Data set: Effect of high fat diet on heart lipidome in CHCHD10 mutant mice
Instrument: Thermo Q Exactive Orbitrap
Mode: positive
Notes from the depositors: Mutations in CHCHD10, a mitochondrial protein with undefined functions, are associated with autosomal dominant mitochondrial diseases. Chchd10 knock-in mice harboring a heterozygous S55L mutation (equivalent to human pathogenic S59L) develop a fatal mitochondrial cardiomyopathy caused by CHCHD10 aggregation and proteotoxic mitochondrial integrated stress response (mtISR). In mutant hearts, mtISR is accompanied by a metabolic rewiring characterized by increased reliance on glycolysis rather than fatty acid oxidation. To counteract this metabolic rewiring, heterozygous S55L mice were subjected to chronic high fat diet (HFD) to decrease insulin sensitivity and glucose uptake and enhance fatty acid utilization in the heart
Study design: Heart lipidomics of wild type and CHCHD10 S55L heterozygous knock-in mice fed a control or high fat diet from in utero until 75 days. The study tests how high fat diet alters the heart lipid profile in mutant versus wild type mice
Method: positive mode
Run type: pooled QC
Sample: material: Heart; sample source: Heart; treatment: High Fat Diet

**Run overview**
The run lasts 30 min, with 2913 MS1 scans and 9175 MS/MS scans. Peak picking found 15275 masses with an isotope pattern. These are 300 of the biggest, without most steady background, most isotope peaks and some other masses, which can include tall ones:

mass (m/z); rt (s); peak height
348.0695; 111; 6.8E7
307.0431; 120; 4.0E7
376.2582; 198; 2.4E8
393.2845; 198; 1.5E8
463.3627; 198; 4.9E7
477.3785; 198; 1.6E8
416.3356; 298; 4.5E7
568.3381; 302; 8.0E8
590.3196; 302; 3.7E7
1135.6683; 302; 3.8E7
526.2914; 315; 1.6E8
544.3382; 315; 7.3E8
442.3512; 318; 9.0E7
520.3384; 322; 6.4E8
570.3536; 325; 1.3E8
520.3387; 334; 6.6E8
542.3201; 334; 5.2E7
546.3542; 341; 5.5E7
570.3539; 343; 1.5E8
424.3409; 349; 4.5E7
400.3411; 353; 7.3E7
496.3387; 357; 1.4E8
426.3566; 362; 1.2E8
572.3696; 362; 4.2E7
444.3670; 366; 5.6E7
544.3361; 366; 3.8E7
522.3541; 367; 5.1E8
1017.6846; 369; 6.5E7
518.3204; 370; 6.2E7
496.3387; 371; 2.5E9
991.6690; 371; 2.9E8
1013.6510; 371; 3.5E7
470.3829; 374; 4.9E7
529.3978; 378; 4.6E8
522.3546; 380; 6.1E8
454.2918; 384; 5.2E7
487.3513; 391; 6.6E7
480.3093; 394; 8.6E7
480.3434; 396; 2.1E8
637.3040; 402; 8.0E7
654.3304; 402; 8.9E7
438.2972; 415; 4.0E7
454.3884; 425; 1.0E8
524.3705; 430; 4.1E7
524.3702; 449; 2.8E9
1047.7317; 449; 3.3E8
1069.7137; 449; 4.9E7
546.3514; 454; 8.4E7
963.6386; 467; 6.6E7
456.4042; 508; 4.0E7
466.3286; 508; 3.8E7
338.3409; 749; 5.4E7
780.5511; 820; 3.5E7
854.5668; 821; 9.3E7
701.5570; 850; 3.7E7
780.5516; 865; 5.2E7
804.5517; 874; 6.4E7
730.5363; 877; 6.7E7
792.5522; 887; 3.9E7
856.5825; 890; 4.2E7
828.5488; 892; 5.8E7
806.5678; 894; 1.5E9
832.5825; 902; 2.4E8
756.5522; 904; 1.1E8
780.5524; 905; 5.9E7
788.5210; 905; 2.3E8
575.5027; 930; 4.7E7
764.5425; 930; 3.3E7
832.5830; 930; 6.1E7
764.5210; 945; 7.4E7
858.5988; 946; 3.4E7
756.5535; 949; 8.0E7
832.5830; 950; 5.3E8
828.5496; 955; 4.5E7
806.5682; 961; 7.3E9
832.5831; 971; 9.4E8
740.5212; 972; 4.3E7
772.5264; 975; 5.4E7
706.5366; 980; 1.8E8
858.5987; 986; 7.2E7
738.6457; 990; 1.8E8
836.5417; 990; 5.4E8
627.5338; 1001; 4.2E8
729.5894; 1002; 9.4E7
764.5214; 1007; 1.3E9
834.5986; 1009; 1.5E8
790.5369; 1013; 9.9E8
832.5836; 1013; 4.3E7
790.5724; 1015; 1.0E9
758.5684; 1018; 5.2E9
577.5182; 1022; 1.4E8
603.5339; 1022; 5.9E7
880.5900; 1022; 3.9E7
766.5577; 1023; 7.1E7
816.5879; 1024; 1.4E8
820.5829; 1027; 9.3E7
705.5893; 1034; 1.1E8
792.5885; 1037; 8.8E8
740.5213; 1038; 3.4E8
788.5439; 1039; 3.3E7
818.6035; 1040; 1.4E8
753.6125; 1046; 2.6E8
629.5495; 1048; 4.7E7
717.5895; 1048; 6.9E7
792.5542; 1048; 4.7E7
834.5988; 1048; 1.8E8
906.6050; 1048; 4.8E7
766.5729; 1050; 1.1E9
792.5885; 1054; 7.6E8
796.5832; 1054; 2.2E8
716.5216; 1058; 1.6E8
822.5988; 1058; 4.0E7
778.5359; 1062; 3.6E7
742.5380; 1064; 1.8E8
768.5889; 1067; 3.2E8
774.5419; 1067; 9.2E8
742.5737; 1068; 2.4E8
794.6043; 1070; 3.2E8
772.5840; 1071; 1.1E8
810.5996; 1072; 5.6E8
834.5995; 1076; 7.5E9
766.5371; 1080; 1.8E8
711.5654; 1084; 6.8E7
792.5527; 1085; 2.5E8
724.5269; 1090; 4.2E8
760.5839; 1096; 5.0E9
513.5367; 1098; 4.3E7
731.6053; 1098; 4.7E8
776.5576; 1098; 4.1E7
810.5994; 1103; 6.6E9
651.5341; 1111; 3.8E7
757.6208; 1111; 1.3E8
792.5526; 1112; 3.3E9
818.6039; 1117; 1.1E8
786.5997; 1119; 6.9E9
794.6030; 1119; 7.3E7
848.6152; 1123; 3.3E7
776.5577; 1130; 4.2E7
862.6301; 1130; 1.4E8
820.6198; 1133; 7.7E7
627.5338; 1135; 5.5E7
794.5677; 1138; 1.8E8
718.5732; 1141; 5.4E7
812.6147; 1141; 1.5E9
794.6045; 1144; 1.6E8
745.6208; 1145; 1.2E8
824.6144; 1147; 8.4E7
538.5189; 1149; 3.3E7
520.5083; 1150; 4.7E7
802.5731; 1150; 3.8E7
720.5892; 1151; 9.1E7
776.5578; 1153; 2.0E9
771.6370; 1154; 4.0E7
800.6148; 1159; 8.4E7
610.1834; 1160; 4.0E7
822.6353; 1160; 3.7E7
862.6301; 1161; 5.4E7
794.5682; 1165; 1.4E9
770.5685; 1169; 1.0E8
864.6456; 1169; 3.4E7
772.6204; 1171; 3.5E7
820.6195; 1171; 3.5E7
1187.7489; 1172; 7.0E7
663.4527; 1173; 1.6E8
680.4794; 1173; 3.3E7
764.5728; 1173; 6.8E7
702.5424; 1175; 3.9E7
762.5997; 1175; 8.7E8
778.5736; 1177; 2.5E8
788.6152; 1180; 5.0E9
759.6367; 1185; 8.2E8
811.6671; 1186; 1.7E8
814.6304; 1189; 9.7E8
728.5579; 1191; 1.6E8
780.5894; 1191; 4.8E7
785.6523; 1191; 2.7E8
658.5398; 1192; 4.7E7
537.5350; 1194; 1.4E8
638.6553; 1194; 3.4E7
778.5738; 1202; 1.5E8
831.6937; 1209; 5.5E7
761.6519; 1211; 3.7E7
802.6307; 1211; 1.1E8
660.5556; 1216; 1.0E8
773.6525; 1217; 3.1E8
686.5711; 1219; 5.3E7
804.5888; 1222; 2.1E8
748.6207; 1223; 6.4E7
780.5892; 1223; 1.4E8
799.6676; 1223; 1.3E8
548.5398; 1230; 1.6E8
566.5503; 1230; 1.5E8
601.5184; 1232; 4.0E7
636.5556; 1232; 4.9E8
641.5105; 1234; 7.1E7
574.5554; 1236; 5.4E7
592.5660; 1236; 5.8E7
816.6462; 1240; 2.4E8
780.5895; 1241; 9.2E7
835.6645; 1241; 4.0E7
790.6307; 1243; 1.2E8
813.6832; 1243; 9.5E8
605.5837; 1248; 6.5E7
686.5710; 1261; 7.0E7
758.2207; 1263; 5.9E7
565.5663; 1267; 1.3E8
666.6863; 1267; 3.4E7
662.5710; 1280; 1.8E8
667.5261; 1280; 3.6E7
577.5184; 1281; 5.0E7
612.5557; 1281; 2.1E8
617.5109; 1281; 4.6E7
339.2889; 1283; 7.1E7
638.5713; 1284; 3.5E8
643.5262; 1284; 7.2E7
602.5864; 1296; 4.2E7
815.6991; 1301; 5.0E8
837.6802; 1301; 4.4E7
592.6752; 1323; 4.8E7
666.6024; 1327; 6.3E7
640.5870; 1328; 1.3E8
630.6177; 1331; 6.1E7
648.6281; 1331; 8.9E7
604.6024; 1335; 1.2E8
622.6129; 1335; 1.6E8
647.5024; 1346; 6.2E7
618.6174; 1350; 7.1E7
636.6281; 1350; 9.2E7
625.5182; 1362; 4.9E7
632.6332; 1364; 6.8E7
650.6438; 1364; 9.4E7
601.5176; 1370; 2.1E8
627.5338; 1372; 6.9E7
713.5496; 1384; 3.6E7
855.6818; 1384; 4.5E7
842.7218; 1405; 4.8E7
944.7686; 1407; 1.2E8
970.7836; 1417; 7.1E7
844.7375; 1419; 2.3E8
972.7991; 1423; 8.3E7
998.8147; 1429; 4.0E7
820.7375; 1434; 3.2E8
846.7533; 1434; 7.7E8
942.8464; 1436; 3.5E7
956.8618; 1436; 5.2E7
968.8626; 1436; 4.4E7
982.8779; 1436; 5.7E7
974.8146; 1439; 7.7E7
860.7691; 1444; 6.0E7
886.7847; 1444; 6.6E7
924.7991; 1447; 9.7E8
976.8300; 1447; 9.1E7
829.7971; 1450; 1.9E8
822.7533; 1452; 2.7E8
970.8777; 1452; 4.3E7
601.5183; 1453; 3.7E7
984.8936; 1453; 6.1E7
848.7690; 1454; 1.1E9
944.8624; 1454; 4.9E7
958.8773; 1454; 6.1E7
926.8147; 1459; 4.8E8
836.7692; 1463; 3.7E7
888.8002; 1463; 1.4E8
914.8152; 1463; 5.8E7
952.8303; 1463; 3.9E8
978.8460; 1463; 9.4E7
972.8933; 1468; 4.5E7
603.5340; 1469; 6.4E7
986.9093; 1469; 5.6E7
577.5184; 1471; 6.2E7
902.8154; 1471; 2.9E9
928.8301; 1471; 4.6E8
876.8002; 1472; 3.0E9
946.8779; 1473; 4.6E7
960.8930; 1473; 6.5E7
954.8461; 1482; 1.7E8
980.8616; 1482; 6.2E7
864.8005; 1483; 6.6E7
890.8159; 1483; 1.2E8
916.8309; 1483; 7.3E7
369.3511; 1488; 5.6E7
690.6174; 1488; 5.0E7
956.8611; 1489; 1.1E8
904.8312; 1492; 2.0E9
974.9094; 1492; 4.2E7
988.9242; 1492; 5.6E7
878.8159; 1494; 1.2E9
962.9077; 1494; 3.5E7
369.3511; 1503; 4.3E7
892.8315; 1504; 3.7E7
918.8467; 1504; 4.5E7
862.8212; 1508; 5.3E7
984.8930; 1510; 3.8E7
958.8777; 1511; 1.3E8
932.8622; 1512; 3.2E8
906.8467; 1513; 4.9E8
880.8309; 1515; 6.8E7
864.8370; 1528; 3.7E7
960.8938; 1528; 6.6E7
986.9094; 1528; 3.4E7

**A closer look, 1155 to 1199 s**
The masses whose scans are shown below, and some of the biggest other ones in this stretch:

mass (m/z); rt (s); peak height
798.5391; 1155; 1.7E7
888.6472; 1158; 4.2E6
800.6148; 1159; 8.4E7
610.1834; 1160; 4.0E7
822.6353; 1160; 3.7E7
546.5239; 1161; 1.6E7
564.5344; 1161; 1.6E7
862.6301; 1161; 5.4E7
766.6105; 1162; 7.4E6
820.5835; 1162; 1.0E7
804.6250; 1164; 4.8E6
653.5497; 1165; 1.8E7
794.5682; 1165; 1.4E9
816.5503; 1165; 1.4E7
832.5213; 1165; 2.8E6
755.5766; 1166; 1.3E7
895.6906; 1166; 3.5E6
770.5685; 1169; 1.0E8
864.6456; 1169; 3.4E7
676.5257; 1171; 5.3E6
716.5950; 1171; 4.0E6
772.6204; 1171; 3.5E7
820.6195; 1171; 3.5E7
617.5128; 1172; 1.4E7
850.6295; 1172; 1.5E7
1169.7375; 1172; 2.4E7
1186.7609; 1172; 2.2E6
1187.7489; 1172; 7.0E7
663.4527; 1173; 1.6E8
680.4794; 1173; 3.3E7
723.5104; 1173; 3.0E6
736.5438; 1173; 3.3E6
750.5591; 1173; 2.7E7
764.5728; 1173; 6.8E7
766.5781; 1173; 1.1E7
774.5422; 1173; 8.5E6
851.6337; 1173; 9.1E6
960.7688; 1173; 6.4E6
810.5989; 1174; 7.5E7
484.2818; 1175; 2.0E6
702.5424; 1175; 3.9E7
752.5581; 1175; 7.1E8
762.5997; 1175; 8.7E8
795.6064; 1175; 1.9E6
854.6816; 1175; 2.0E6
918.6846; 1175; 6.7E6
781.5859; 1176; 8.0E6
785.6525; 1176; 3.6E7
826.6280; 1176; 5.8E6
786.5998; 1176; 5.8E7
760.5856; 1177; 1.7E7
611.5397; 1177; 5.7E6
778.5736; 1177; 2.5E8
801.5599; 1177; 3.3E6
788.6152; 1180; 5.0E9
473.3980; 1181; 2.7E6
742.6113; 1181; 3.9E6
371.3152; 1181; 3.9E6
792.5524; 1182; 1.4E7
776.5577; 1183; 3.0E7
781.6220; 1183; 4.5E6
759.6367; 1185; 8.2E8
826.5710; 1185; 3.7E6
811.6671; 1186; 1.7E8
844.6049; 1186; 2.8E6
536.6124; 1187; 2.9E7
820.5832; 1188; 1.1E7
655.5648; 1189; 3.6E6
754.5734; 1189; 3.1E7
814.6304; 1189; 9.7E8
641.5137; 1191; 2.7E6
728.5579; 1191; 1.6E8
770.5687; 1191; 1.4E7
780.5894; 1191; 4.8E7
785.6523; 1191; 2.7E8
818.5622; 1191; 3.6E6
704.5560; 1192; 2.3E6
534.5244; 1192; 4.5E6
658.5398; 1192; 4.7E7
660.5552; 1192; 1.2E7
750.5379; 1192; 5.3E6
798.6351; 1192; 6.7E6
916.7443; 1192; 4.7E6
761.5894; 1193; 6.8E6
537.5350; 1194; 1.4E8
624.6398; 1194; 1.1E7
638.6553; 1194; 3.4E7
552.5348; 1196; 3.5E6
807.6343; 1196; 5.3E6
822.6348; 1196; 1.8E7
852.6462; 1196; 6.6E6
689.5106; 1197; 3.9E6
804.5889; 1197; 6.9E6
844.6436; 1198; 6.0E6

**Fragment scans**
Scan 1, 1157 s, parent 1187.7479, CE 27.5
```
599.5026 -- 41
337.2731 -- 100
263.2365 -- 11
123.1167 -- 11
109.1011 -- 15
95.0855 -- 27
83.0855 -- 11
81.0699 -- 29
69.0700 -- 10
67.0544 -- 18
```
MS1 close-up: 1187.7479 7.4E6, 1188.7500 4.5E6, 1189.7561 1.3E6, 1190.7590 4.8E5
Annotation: [M+H]+ of C63H112O16P2; a weak lead is 1,2,2'-trilinoleoyl-,1'-monolysocardiolipin, CCCCCC=CCC=CCCCCCCCC(=O)OCC(COP(=O)(O)OCC(O)COP(=O)(O)OCC(CO)OC(=O)CCCCCCCC=CCC=CCCCCC)OC(=O)CCCCCCCC=CCC=CCCCCC or something close to it.
Peak assignments:
m/z 67.0544 C5H7+
m/z 69.0700 C5H9+
m/z 81.0699 C6H9+
m/z 83.0855 C6H11+
m/z 95.0855 C7H11+
m/z 109.1011 C8H13+
m/z 123.1167 C9H15+
m/z 263.2365 C18H31O+
m/z 337.2731 C21H37O3+

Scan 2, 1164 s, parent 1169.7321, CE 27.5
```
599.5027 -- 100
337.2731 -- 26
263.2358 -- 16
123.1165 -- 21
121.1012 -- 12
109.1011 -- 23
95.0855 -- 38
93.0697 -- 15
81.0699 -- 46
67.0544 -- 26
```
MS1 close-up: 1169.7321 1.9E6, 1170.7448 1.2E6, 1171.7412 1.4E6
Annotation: Appears at about the same time as scan 1, and the two masses fit one molecule, C63H112O16P2, as [M+H]+ there and [M+H-H2O]+ here. That would make the ion C63H111O15P2+.
Peak assignments:
m/z 67.0544 C5H7+
m/z 81.0699 C6H9+
m/z 93.0697 C7H9+
m/z 95.0855 C7H11+
m/z 109.1011 C8H13+
m/z 121.1012 C9H13+
m/z 123.1165 C9H15+
m/z 263.2358 C18H31O+
m/z 337.2731 C21H37O3+

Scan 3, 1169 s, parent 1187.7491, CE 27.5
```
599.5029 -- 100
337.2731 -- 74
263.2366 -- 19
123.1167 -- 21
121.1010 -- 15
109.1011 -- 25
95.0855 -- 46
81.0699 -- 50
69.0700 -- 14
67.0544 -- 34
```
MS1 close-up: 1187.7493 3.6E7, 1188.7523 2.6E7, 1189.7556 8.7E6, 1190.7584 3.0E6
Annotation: Best ion formula, uncertain: C63H113O16P2+.
Peak assignments:
m/z 67.0544 C5H7+
m/z 69.0700 C5H9+
m/z 81.0699 C6H9+
m/z 95.0855 C7H11+
m/z 109.1011 C8H13+
m/z 121.1010 C9H13+
m/z 123.1167 C9H15+
m/z 263.2366 C18H31O+
m/z 337.2731 C21H37O3+

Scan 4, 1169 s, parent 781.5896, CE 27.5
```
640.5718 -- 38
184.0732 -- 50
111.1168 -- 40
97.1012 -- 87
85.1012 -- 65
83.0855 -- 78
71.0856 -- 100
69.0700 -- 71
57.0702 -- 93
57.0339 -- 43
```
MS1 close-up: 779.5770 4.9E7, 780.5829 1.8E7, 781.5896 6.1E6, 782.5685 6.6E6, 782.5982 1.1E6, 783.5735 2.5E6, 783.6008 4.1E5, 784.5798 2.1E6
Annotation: Losses from the precursor: C2H8NO4P to 640.5718. By mass alone: 111.1168 C8H15+, 97.1012 C7H13+, 85.1012 C6H13+, 83.0855 C6H11+, 71.0856 C5H11+, 69.0700 C5H9+, 57.0702 C4H9+, 57.0339 C3H5O+.

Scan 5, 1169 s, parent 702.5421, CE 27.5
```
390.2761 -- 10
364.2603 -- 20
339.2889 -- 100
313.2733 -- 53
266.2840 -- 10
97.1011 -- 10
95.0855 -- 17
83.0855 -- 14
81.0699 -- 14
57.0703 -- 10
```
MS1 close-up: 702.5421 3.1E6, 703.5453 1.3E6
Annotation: The ion is C39H77NO7P+.
Peak assignments:
m/z 57.0703 C4H9+
m/z 81.0699 C6H9+
m/z 83.0855 C6H11+
m/z 95.0855 C7H11+
m/z 97.1011 C7H13+
m/z 266.2840 C18H36N+
m/z 313.2733 C19H37O3+
m/z 339.2889 C21H39O3+
m/z 364.2603 C18H39NO4P+
m/z 390.2761 C20H41NO4P+

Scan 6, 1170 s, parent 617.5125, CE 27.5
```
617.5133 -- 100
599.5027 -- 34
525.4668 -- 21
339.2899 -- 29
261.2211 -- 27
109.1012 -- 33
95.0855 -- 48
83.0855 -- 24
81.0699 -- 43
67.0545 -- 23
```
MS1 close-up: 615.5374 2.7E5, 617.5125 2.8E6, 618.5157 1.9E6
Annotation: Best ion formula, uncertain: C39H69O5+.
Peak assignments:
m/z 67.0545 C5H7+
m/z 81.0699 C6H9+
m/z 83.0855 C6H11+
m/z 95.0855 C7H11+
m/z 109.1012 C8H13+
m/z 261.2211 C18H29O+
m/z 339.2899 C21H39O3+
m/z 525.4668 C36H61O2+
m/z 599.5027 C39H67O4+
m/z 617.5133 precursor

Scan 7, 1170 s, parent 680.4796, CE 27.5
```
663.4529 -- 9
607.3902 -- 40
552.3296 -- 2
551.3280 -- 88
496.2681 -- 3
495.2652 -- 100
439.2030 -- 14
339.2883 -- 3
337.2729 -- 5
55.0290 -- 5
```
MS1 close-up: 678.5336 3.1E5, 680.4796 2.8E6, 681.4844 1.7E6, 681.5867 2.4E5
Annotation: Tentatively Tris(2,4-di-tert-butylphenyl)phosphate, CC(C)(C)c1ccc(OP(=O)(Oc2ccc(C(C)(C)C)cc2C(C)(C)C)Oc2ccc(C(C)(C)C)cc2C(C)(C)C)c(C(C)(C)C)c1 (C42H63O4P, [M+NH4]+).
Structure candidates for C42H63O4P [M+NH4]+, most likely first:
Tris(2,4-di-tert-butylphenyl)phosphate, CC(C)(C)c1ccc(OP(=O)(Oc2ccc(C(C)(C)C)cc2C(C)(C)C)Oc2ccc(C(C)(C)C)cc2C(C)(C)C)c(C(C)(C)C)c1 (0.68)
tris(3,5-ditert-butylphenyl) phosphate, CC(C)(C)c1cc(OP(=O)(Oc2cc(C(C)(C)C)cc(C(C)(C)C)c2)Oc2cc(C(C)(C)C)cc(C(C)(C)C)c2)cc(C(C)(C)C)c1 (0.04)
none of these (0.28)
Peak assignments:
m/z 439.2030 C26H32O4P+
m/z 495.2652 C30H40O4P+
m/z 551.3280 C34H48O4P+
m/z 607.3902 C38H56O4P+
m/z 663.4529 C42H64O4P+

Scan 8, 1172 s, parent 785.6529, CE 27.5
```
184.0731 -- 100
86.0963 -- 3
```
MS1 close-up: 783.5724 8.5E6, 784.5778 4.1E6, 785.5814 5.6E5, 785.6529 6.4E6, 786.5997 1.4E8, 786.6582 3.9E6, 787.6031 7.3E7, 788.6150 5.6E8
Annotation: Likely formula C45H89N2O6P ([M+H]+, ion C45H90N2O6P+).

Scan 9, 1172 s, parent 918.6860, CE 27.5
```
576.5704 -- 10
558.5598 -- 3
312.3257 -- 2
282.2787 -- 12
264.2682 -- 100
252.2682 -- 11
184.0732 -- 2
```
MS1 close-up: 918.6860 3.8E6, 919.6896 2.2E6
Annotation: Likely formula C50H95NO13 ([M+H]+, ion C50H96NO13+).
Peak assignments:
m/z 252.2682 C17H34N+
m/z 264.2682 C18H34N+
m/z 282.2787 C18H36NO+
m/z 576.5704 C38H74NO2+

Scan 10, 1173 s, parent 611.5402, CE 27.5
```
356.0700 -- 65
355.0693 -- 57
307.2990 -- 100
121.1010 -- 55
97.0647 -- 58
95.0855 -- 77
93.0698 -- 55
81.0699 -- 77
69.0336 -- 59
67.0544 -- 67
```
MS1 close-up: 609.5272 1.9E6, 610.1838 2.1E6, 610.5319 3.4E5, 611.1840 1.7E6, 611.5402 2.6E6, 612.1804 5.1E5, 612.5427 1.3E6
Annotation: Best ion formula, uncertain: C41H71O3+. This ion alone may not settle the call.
Peak assignments:
m/z 67.0544 C5H7+
m/z 69.0336 C4H5O+
m/z 81.0699 C6H9+
m/z 93.0698 C7H9+
m/z 95.0855 C7H11+
m/z 97.0647 C6H9O+
m/z 121.1010 C9H13+
m/z 307.2990 C21H39O+

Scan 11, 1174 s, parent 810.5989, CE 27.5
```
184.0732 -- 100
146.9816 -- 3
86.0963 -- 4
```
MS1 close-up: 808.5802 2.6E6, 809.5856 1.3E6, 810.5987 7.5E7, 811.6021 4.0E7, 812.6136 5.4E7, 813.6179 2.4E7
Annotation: Likely formula C46H84NO8P ([M+H]+, ion C46H85NO8P+). Likely class: Glycerophospholipids.
Peak assignments:
m/z 86.0963 C5H12N+

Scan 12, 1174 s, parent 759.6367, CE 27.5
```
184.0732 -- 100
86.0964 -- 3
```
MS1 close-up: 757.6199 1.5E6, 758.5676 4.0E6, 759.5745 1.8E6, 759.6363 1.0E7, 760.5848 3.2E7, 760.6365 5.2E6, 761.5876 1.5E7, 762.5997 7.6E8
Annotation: [M+H]+ of SM 38:1;O2, C43H87N2O6P.

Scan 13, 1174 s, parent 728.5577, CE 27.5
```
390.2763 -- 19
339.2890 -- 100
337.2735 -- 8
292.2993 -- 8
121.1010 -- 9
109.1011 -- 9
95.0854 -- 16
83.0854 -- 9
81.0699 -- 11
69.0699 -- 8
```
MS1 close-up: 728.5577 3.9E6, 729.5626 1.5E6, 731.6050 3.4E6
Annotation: The ion is C41H79NO7P+.
Peak assignments:
m/z 69.0699 C5H9+
m/z 81.0699 C6H9+
m/z 83.0854 C6H11+
m/z 95.0854 C7H11+
m/z 109.1011 C8H13+
m/z 121.1010 C9H13+
m/z 292.2993 C20H38N+
m/z 337.2735 C21H37O3+
m/z 339.2890 C21H39O3+
m/z 390.2763 C20H41NO4P+

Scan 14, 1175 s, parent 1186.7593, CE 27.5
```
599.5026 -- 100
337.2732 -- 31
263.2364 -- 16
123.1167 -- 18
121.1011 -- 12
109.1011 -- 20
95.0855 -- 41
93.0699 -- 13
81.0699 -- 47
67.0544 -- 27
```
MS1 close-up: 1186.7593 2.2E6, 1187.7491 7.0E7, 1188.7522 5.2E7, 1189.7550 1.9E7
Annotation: By mass alone: 123.1167 C9H15+, 121.1011 C9H13+, 109.1011 C8H13+, 95.0855 C7H11+, 93.0699 C7H9+, 81.0699 C6H9+, 67.0544 C5H7+.

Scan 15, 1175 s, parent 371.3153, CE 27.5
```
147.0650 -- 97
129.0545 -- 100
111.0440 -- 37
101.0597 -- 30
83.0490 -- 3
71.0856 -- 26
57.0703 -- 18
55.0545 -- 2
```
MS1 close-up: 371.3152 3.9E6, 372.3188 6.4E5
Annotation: Putatively Di(2-ethylhexyl) adipate (C22H42O4, [M+H]+): CCCCC(CC)COC(=O)CCCCC(=O)OCC(CC)CCCC.
Peak assignments:
m/z 55.0545 C4H7+
m/z 57.0703 C4H9+ (*CCCC)
m/z 71.0856 C5H11+
m/z 101.0597 C5H9O2+
m/z 111.0440 C6H7O2+
m/z 129.0545 C6H9O3+
m/z 147.0650 C6H11O4+

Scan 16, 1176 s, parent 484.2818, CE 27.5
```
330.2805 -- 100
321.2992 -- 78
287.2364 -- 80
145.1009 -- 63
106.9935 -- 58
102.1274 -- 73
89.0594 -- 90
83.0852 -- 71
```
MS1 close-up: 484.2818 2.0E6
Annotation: Best ion formula, uncertain: C25H43NO6P+.
Peak assignments:
m/z 83.0852 C6H11+
m/z 102.1274 C6H16N+
m/z 145.1009 C11H13+
m/z 287.2364 C20H31O+

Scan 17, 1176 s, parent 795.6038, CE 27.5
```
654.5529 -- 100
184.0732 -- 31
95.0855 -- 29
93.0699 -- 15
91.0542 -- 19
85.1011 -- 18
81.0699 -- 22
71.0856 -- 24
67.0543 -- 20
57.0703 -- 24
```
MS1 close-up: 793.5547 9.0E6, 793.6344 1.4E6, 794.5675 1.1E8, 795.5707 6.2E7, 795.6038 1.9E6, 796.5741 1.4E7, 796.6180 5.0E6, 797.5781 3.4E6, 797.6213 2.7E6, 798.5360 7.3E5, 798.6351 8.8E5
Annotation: Best ion formula, uncertain: C45H84N2O7P+. This ion alone may not settle the call. The spectrum may be mixed.
Peak assignments:
m/z 57.0703 C4H9+
m/z 67.0543 C5H7+
m/z 71.0856 C5H11+
m/z 81.0699 C6H9+
m/z 85.1011 C6H13+
m/z 91.0542 C7H7+
m/z 93.0699 C7H9+
m/z 95.0855 C7H11+

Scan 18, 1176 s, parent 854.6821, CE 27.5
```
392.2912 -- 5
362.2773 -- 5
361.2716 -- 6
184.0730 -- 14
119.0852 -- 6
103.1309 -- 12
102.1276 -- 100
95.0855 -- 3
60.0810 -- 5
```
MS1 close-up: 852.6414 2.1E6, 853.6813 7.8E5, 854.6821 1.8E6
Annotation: By mass alone: 119.0852 C9H11+, 102.1276 C6H16N+.

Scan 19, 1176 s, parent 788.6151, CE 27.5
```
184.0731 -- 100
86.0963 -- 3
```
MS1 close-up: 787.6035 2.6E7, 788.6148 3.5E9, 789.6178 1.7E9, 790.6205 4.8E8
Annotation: Likely formula C44H86NO8P ([M+H]+, ion C44H87NO8P+). Likely class: Glycerophospholipids.

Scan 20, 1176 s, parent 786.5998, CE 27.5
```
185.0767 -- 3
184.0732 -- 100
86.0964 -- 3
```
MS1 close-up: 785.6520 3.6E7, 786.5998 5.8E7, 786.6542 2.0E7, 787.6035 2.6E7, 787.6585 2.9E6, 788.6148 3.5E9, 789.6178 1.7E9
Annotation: The ion is C44H85NO8P+.

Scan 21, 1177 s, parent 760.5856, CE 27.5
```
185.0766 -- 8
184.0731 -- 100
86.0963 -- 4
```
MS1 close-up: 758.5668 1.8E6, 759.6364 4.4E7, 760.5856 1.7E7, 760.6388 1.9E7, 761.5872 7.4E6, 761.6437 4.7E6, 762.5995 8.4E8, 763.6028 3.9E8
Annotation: Likely formula C42H82NO8P ([M+H]+, ion C42H83NO8P+).

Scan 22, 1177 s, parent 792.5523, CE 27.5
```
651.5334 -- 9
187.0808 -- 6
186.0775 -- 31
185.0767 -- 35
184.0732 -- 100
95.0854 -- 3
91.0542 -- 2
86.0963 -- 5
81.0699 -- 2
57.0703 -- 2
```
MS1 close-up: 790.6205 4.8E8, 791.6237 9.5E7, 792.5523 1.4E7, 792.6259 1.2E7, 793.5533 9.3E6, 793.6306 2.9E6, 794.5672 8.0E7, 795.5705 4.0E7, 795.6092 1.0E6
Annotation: The ion is C45H79NO8P+.
Peak assignments:
m/z 86.0963 C5H12N+
m/z 651.5334 C43H71O4+

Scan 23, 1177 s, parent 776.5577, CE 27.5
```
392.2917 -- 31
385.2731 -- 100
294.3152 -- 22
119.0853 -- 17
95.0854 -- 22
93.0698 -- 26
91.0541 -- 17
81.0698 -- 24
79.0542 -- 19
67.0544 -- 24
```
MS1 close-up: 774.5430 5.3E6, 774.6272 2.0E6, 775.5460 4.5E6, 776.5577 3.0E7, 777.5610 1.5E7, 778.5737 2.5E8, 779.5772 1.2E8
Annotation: The ion is C45H79NO7P+.
Peak assignments:
m/z 67.0544 C5H7+
m/z 79.0542 C6H7+
m/z 81.0698 C6H9+
m/z 91.0541 C7H7+
m/z 93.0698 C7H9+
m/z 95.0854 C7H11+
m/z 119.0853 C9H11+
m/z 294.3152 C20H40N+
m/z 385.2731 C25H37O3+
m/z 392.2917 C20H43NO4P+

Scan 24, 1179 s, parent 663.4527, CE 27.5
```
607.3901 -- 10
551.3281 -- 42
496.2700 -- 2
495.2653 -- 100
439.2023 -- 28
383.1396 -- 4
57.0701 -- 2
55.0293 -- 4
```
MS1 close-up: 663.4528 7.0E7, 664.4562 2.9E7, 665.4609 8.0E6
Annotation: Comes out with scan 7, and the two masses fit one molecule, C42H63O4P, as [M+NH4]+ there and [M+H]+ here. Level 2: Tris(2,4-di-tert-butylphenyl)phosphate | C42H63O4P | [M+H]+ | CC(C)(C)c1ccc(OP(=O)(Oc2ccc(C(C)(C)C)cc2C(C)(C)C)Oc2ccc(C(C)(C)C)cc2C(C)(C)C)c(C(C)(C)C)c1 Isomers are not excluded.
Peak assignments:
m/z 383.1396 C22H24O4P+
m/z 439.2023 C26H32O4P+
m/z 495.2653 C30H40O4P+
m/z 551.3281 C34H48O4P+
m/z 607.3901 C38H56O4P+

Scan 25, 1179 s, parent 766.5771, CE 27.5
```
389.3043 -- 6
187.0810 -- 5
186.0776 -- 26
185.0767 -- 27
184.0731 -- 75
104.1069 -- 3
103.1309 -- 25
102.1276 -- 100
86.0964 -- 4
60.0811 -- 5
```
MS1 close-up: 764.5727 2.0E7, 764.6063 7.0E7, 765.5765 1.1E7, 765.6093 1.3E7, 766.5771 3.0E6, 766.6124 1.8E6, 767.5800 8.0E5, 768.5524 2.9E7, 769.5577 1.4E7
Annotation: ether phosphatidylcholine; PC O-36:5; C44H80NO7P; [M+H]+.
Peak assignments:
m/z 60.0811 C3H10N+
m/z 102.1276 C6H16N+
m/z 389.3043 C25H41O3+

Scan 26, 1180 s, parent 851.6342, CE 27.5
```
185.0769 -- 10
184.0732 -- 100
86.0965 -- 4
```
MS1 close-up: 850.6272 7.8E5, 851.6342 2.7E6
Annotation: Best ion formula, uncertain: C49H89NO8P+.

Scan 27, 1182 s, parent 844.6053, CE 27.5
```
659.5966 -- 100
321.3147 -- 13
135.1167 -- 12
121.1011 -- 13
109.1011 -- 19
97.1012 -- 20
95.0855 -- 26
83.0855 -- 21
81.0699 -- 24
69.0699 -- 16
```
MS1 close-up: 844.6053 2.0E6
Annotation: Likely formula C46H86NO10P ([M+H]+, ion C46H87NO10P+).
Peak assignments:
m/z 69.0699 C5H9+
m/z 81.0699 C6H9+
m/z 83.0855 C6H11+
m/z 95.0855 C7H11+
m/z 97.1012 C7H13+
m/z 109.1011 C8H13+
m/z 121.1011 C9H13+
m/z 135.1167 C10H15+
m/z 321.3147 C22H41O+
m/z 659.5966 C43H79O4+

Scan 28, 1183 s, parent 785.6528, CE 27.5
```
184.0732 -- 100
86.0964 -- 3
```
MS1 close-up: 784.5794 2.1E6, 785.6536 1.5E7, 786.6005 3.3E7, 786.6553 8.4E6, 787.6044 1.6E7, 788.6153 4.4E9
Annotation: [M+H]+ of SM 40:2;O2, C45H89N2O6P.

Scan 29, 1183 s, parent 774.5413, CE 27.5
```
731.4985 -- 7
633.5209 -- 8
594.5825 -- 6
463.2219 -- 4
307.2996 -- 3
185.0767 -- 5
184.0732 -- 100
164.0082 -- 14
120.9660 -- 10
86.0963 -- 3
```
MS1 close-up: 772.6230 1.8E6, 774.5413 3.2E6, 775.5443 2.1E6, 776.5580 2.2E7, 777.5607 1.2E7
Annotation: The ion is C43H78NNaO7P+. This ion alone may not settle the call.
Peak assignments:
m/z 164.0082 C2H8NNaO4P+
m/z 594.5825 C38H76NO3+
m/z 633.5209 C41H70NaO3+
m/z 731.4985 C41H73NaO7P+

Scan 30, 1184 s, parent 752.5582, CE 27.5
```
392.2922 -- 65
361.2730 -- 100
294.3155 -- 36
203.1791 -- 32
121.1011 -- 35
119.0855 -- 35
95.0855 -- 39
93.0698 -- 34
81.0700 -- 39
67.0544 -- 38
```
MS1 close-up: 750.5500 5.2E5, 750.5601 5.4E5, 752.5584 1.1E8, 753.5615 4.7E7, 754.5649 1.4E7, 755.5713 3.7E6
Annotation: [M+H]+ of C43H78NO7P. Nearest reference: PE O-38:5; the fit is partial.
Peak assignments:
m/z 93.0698 C7H9+
m/z 95.0855 C7H11+
m/z 119.0855 C9H11+
m/z 121.1011 C9H13+
m/z 203.1791 C15H23+
m/z 294.3155 C20H40N+
m/z 361.2730 C23H37O3+
m/z 392.2922 C20H43NO4P+

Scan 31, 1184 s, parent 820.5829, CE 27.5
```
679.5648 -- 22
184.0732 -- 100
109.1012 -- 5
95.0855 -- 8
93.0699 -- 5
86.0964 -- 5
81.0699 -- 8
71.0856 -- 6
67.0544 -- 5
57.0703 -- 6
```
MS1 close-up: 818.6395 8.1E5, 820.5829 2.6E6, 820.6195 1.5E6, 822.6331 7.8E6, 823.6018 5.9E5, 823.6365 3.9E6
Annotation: The ion is C47H83NO8P+. A better scan would help confirm this.
Peak assignments:
m/z 57.0703 C4H9+
m/z 67.0544 C5H7+
m/z 71.0856 C5H11+
m/z 81.0699 C6H9+
m/z 86.0964 C5H12N+
m/z 93.0699 C7H9+
m/z 95.0855 C7H11+
m/z 109.1012 C8H13+
m/z 679.5648 C45H75O4+

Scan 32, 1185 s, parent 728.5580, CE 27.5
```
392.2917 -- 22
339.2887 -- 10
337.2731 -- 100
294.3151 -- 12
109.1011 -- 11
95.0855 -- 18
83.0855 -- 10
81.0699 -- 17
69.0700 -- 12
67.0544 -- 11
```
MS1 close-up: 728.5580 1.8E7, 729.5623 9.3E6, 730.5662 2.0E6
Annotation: The ion is C41H79NO7P+.
Peak assignments:
m/z 67.0544 C5H7+
m/z 69.0700 C5H9+
m/z 81.0699 C6H9+
m/z 83.0855 C6H11+
m/z 95.0855 C7H11+
m/z 109.1011 C8H13+
m/z 294.3151 C20H40N+
m/z 337.2731 C21H37O3+
m/z 339.2887 C21H39O3+
m/z 392.2917 C20H43NO4P+

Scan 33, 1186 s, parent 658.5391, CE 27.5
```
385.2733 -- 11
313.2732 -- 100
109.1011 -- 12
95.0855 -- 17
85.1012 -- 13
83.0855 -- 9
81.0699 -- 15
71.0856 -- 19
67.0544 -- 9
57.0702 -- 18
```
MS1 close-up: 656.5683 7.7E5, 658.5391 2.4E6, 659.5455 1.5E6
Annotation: diacylglycerol; DG 16:0_22:6; C41H68O5; [M+NH4]+.
Peak assignments:
m/z 57.0702 C4H9+
m/z 67.0544 C5H7+
m/z 71.0856 C5H11+
m/z 81.0699 C6H9+
m/z 83.0855 C6H11+
m/z 85.1012 C6H13+
m/z 95.0855 C7H11+
m/z 109.1011 C8H13+
m/z 313.2732 C19H37O3+
m/z 385.2733 C25H37O3+

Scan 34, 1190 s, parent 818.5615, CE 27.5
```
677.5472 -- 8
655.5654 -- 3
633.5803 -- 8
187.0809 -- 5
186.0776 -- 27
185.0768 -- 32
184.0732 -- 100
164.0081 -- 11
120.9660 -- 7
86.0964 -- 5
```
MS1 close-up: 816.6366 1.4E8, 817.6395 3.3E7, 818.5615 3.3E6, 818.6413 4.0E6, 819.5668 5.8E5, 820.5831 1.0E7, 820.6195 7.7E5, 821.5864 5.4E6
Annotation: Best ion formula, uncertain: C45H82NNaO8P+. This ion alone may not settle the call. The spectrum may be mixed.
Peak assignments:
m/z 86.0964 C5H12N+
m/z 164.0081 C2H8NNaO4P+
m/z 677.5472 C43H74NaO4+

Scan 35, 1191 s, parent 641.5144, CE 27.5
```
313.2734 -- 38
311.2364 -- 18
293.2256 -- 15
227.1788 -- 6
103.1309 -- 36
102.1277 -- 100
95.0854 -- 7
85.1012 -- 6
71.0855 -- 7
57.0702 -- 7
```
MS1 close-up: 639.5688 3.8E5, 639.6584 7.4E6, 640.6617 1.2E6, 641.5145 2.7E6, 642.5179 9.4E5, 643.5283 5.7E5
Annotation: Appears at about the same time as scan 33, and together they fit one molecule, C41H68O5, as [M+NH4]+ there and [M+H]+ here. Going by this scan only: By mass alone: 102.1277 C6H16N+, 95.0854 C7H11+, 85.1012 C6H13+, 71.0855 C5H11+, 57.0702 C4H9+.

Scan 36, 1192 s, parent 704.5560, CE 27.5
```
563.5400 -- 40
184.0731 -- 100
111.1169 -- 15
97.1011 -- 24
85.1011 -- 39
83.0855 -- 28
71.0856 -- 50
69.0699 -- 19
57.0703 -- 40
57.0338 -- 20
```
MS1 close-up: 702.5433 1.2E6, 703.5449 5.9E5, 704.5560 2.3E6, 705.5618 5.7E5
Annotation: The ion is C39H79NO7P+.
Peak assignments:
m/z 57.0338 C3H5O+
m/z 57.0703 C4H9+
m/z 69.0699 C5H9+
m/z 71.0856 C5H11+
m/z 83.0855 C6H11+
m/z 85.1011 C6H13+
m/z 97.1011 C7H13+
m/z 111.1169 C8H15+
m/z 563.5400 C37H71O3+

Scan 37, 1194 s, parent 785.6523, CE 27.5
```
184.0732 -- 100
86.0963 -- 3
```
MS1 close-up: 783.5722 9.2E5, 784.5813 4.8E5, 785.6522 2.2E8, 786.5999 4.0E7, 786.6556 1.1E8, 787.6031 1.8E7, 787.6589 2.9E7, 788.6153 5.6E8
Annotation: Likely formula C45H89N2O6P ([M+H]+, ion C45H90N2O6P+).

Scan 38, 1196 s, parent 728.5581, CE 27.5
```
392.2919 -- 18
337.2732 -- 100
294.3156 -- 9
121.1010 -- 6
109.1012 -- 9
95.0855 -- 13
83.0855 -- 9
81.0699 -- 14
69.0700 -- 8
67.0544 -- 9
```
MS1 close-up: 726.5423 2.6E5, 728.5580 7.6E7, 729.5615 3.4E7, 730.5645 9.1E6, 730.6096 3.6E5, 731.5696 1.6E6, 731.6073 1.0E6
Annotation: The ion is C41H79NO7P+.
Peak assignments:
m/z 67.0544 C5H7+
m/z 69.0700 C5H9+
m/z 81.0699 C6H9+
m/z 83.0855 C6H11+
m/z 95.0855 C7H11+
m/z 109.1012 C8H13+
m/z 121.1010 C9H13+
m/z 294.3156 C20H40N+
m/z 337.2732 C21H37O3+
m/z 392.2919 C20H43NO4P+

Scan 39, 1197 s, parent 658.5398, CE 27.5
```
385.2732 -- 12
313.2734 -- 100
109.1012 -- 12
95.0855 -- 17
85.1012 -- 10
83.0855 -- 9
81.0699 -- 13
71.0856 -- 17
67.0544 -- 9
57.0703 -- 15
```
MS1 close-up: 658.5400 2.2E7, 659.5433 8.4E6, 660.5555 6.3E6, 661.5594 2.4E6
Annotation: Lipid: DG 16:0_22:6 (C41H68O5, [M+NH4]+). Double-bond positions are not determined.
Peak assignments:
m/z 57.0703 C4H9+
m/z 67.0544 C5H7+
m/z 71.0856 C5H11+
m/z 81.0699 C6H9+
m/z 83.0855 C6H11+
m/z 85.1012 C6H13+
m/z 95.0855 C7H11+
m/z 109.1012 C8H13+
m/z 313.2734 C19H37O3+
m/z 385.2732 C25H37O3+

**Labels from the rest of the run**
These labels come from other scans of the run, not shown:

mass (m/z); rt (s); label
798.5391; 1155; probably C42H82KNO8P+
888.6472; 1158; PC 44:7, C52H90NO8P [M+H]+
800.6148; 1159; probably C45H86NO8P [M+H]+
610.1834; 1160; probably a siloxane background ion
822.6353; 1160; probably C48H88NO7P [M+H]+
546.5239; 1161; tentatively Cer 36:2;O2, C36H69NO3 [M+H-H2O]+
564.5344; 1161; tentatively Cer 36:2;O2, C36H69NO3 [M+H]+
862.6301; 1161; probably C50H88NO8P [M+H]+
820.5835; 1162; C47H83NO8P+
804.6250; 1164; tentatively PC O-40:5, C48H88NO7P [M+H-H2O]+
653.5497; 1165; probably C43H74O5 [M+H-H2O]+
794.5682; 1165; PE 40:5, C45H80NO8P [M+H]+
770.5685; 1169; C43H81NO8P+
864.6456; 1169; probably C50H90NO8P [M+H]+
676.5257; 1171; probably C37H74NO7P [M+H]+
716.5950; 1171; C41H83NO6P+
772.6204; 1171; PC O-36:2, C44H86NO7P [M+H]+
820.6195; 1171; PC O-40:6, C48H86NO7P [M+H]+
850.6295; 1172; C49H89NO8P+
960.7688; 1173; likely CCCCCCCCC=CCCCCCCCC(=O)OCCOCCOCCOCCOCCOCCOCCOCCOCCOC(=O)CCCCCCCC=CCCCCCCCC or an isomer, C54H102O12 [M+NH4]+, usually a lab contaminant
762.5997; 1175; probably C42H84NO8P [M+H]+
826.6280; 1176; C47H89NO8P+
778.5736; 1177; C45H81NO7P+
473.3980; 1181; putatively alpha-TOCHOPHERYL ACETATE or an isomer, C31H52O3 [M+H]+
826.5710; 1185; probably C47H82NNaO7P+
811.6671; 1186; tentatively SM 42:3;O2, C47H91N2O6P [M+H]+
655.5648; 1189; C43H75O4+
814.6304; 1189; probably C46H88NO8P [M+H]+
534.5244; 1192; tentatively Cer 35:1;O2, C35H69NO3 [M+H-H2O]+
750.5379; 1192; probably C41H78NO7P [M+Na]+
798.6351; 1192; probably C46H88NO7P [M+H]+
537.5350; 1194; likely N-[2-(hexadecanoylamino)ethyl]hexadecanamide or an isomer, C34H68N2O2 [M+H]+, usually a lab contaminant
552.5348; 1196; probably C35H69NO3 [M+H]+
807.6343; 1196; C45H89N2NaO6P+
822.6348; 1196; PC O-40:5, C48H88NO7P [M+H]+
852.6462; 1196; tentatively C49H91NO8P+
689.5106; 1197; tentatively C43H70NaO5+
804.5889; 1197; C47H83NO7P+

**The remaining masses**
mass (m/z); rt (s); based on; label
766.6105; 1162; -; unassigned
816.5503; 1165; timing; probably [M+Na]+ of the molecule that gives 794.5682 (PE 40:5)
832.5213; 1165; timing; probably [M+K]+ of the molecule that gives 794.5682 (PE 40:5)
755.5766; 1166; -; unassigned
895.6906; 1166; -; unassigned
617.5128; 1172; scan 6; tentatively C39H69O5+
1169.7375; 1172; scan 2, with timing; probably [M+H-H2O]+ of the molecule that gives 1187.7489 (tentatively 1,2,2'-trilinoleoyl-,1'-monolysocardiolipin or an isomer)
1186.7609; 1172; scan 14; unassigned
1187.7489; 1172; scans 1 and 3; tentatively 1,2,2'-trilinoleoyl-,1'-monolysocardiolipin or an isomer, C63H112O16P2 [M+H]+
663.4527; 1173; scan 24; putatively Tris(2,4-di-tert-butylphenyl)phosphate, C42H63O4P [M+H]+, usually a lab contaminant
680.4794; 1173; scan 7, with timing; probably [M+NH4]+ of the molecule that gives 663.4527 (putatively Tris(2,4-di-tert-butylphenyl)phosphate), usually a lab contaminant
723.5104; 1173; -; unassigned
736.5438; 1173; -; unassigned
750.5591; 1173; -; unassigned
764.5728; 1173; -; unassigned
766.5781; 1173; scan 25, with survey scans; probably an isotope peak of 764.5728, and not the ion that its scan alone suggests
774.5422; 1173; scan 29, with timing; probably [M+Na]+ of the molecule that gives 752.5581 (tentatively PE O-38:5 or an isomer)
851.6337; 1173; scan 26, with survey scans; probably an isotope peak of 850.6295
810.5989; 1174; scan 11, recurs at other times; probably C46H84NO8P [M+H]+ (perhaps background, or a peak's tail)
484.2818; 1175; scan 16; tentatively C25H43NO6P+
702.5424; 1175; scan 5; C39H77NO7P+
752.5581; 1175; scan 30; tentatively PE O-38:5 or an isomer, C43H78NO7P [M+H]+
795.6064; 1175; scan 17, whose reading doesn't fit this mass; unassigned
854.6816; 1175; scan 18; unassigned
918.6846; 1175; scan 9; probably C50H95NO13 [M+H]+
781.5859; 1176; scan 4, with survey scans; probably an isotope peak of 778.5736
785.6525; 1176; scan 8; probably C45H89N2O6P [M+H]+
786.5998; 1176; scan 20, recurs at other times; C44H85NO8P+ (perhaps background, or a peak's tail)
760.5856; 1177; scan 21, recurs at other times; probably C42H82NO8P [M+H]+ (perhaps background, or a peak's tail)
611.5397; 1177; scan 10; tentatively C41H71O3+
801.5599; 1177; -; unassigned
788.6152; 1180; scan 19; probably C44H86NO8P [M+H]+
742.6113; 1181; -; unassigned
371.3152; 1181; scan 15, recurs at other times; putatively Di(2-ethylhexyl) adipate, C22H42O4 [M+H]+, usually a lab contaminant (perhaps background, or a peak's tail)
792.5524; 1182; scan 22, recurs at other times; C45H79NO8P+ (perhaps background, or a peak's tail)
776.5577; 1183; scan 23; C45H79NO7P+
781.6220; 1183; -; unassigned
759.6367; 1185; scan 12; SM 38:1;O2, C43H87N2O6P [M+H]+
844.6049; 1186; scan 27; probably C46H86NO10P [M+H]+
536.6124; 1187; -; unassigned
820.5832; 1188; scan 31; probably C47H83NO8P+
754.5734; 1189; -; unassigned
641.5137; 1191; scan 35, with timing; probably [M+H]+ of the molecule that gives 658.5398 (DG 16:0_22:6)
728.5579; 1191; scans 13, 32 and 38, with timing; probably [M+H]+ of the molecule that gives 750.5379 (C41H78NO7P)
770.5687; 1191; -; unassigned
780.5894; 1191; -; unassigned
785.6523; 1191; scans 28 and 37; SM 40:2;O2, C45H89N2O6P [M+H]+
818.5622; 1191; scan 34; tentatively C45H82NNaO8P+ (the spectrum may be mixed)
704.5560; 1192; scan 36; C39H79NO7P+
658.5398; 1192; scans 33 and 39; DG 16:0_22:6, C41H68O5 [M+NH4]+
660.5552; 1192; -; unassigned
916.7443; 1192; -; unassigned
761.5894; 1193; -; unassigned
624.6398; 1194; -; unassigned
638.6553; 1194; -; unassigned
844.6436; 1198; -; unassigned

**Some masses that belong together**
- At 1165 s, 3 masses probably come from one molecule, PE 40:5 (C45H80NO8P): 794.5682 [M+H]+, 816.5503 [M+Na]+ and 832.5213 [M+K]+.
- At 1172 s, 2 masses probably come from one molecule, tentatively 1,2,2'-trilinoleoyl-,1'-monolysocardiolipin or an isomer (C63H112O16P2): 1187.7489 [M+H]+ and 1169.7375 [M+H-H2O]+.
- At 1173 s, 2 masses probably come from one molecule, putatively Tris(2,4-di-tert-butylphenyl)phosphate (C42H63O4P), usually a lab contaminant: 663.4527 [M+H]+ and 680.4794 [M+NH4]+.
- At 1175 s, 2 masses probably come from one molecule, tentatively PE O-38:5 or an isomer (C43H78NO7P): 752.5581 [M+H]+ and 774.5422 [M+Na]+.
- At 1192 s, 2 masses probably come from one molecule, DG 16:0_22:6 (C41H68O5): 658.5398 [M+NH4]+ and 641.5137 [M+H]+.
- At 1192 s, 2 masses probably come from one molecule, C41H78NO7P: 750.5379 [M+Na]+ and 728.5579 [M+H]+.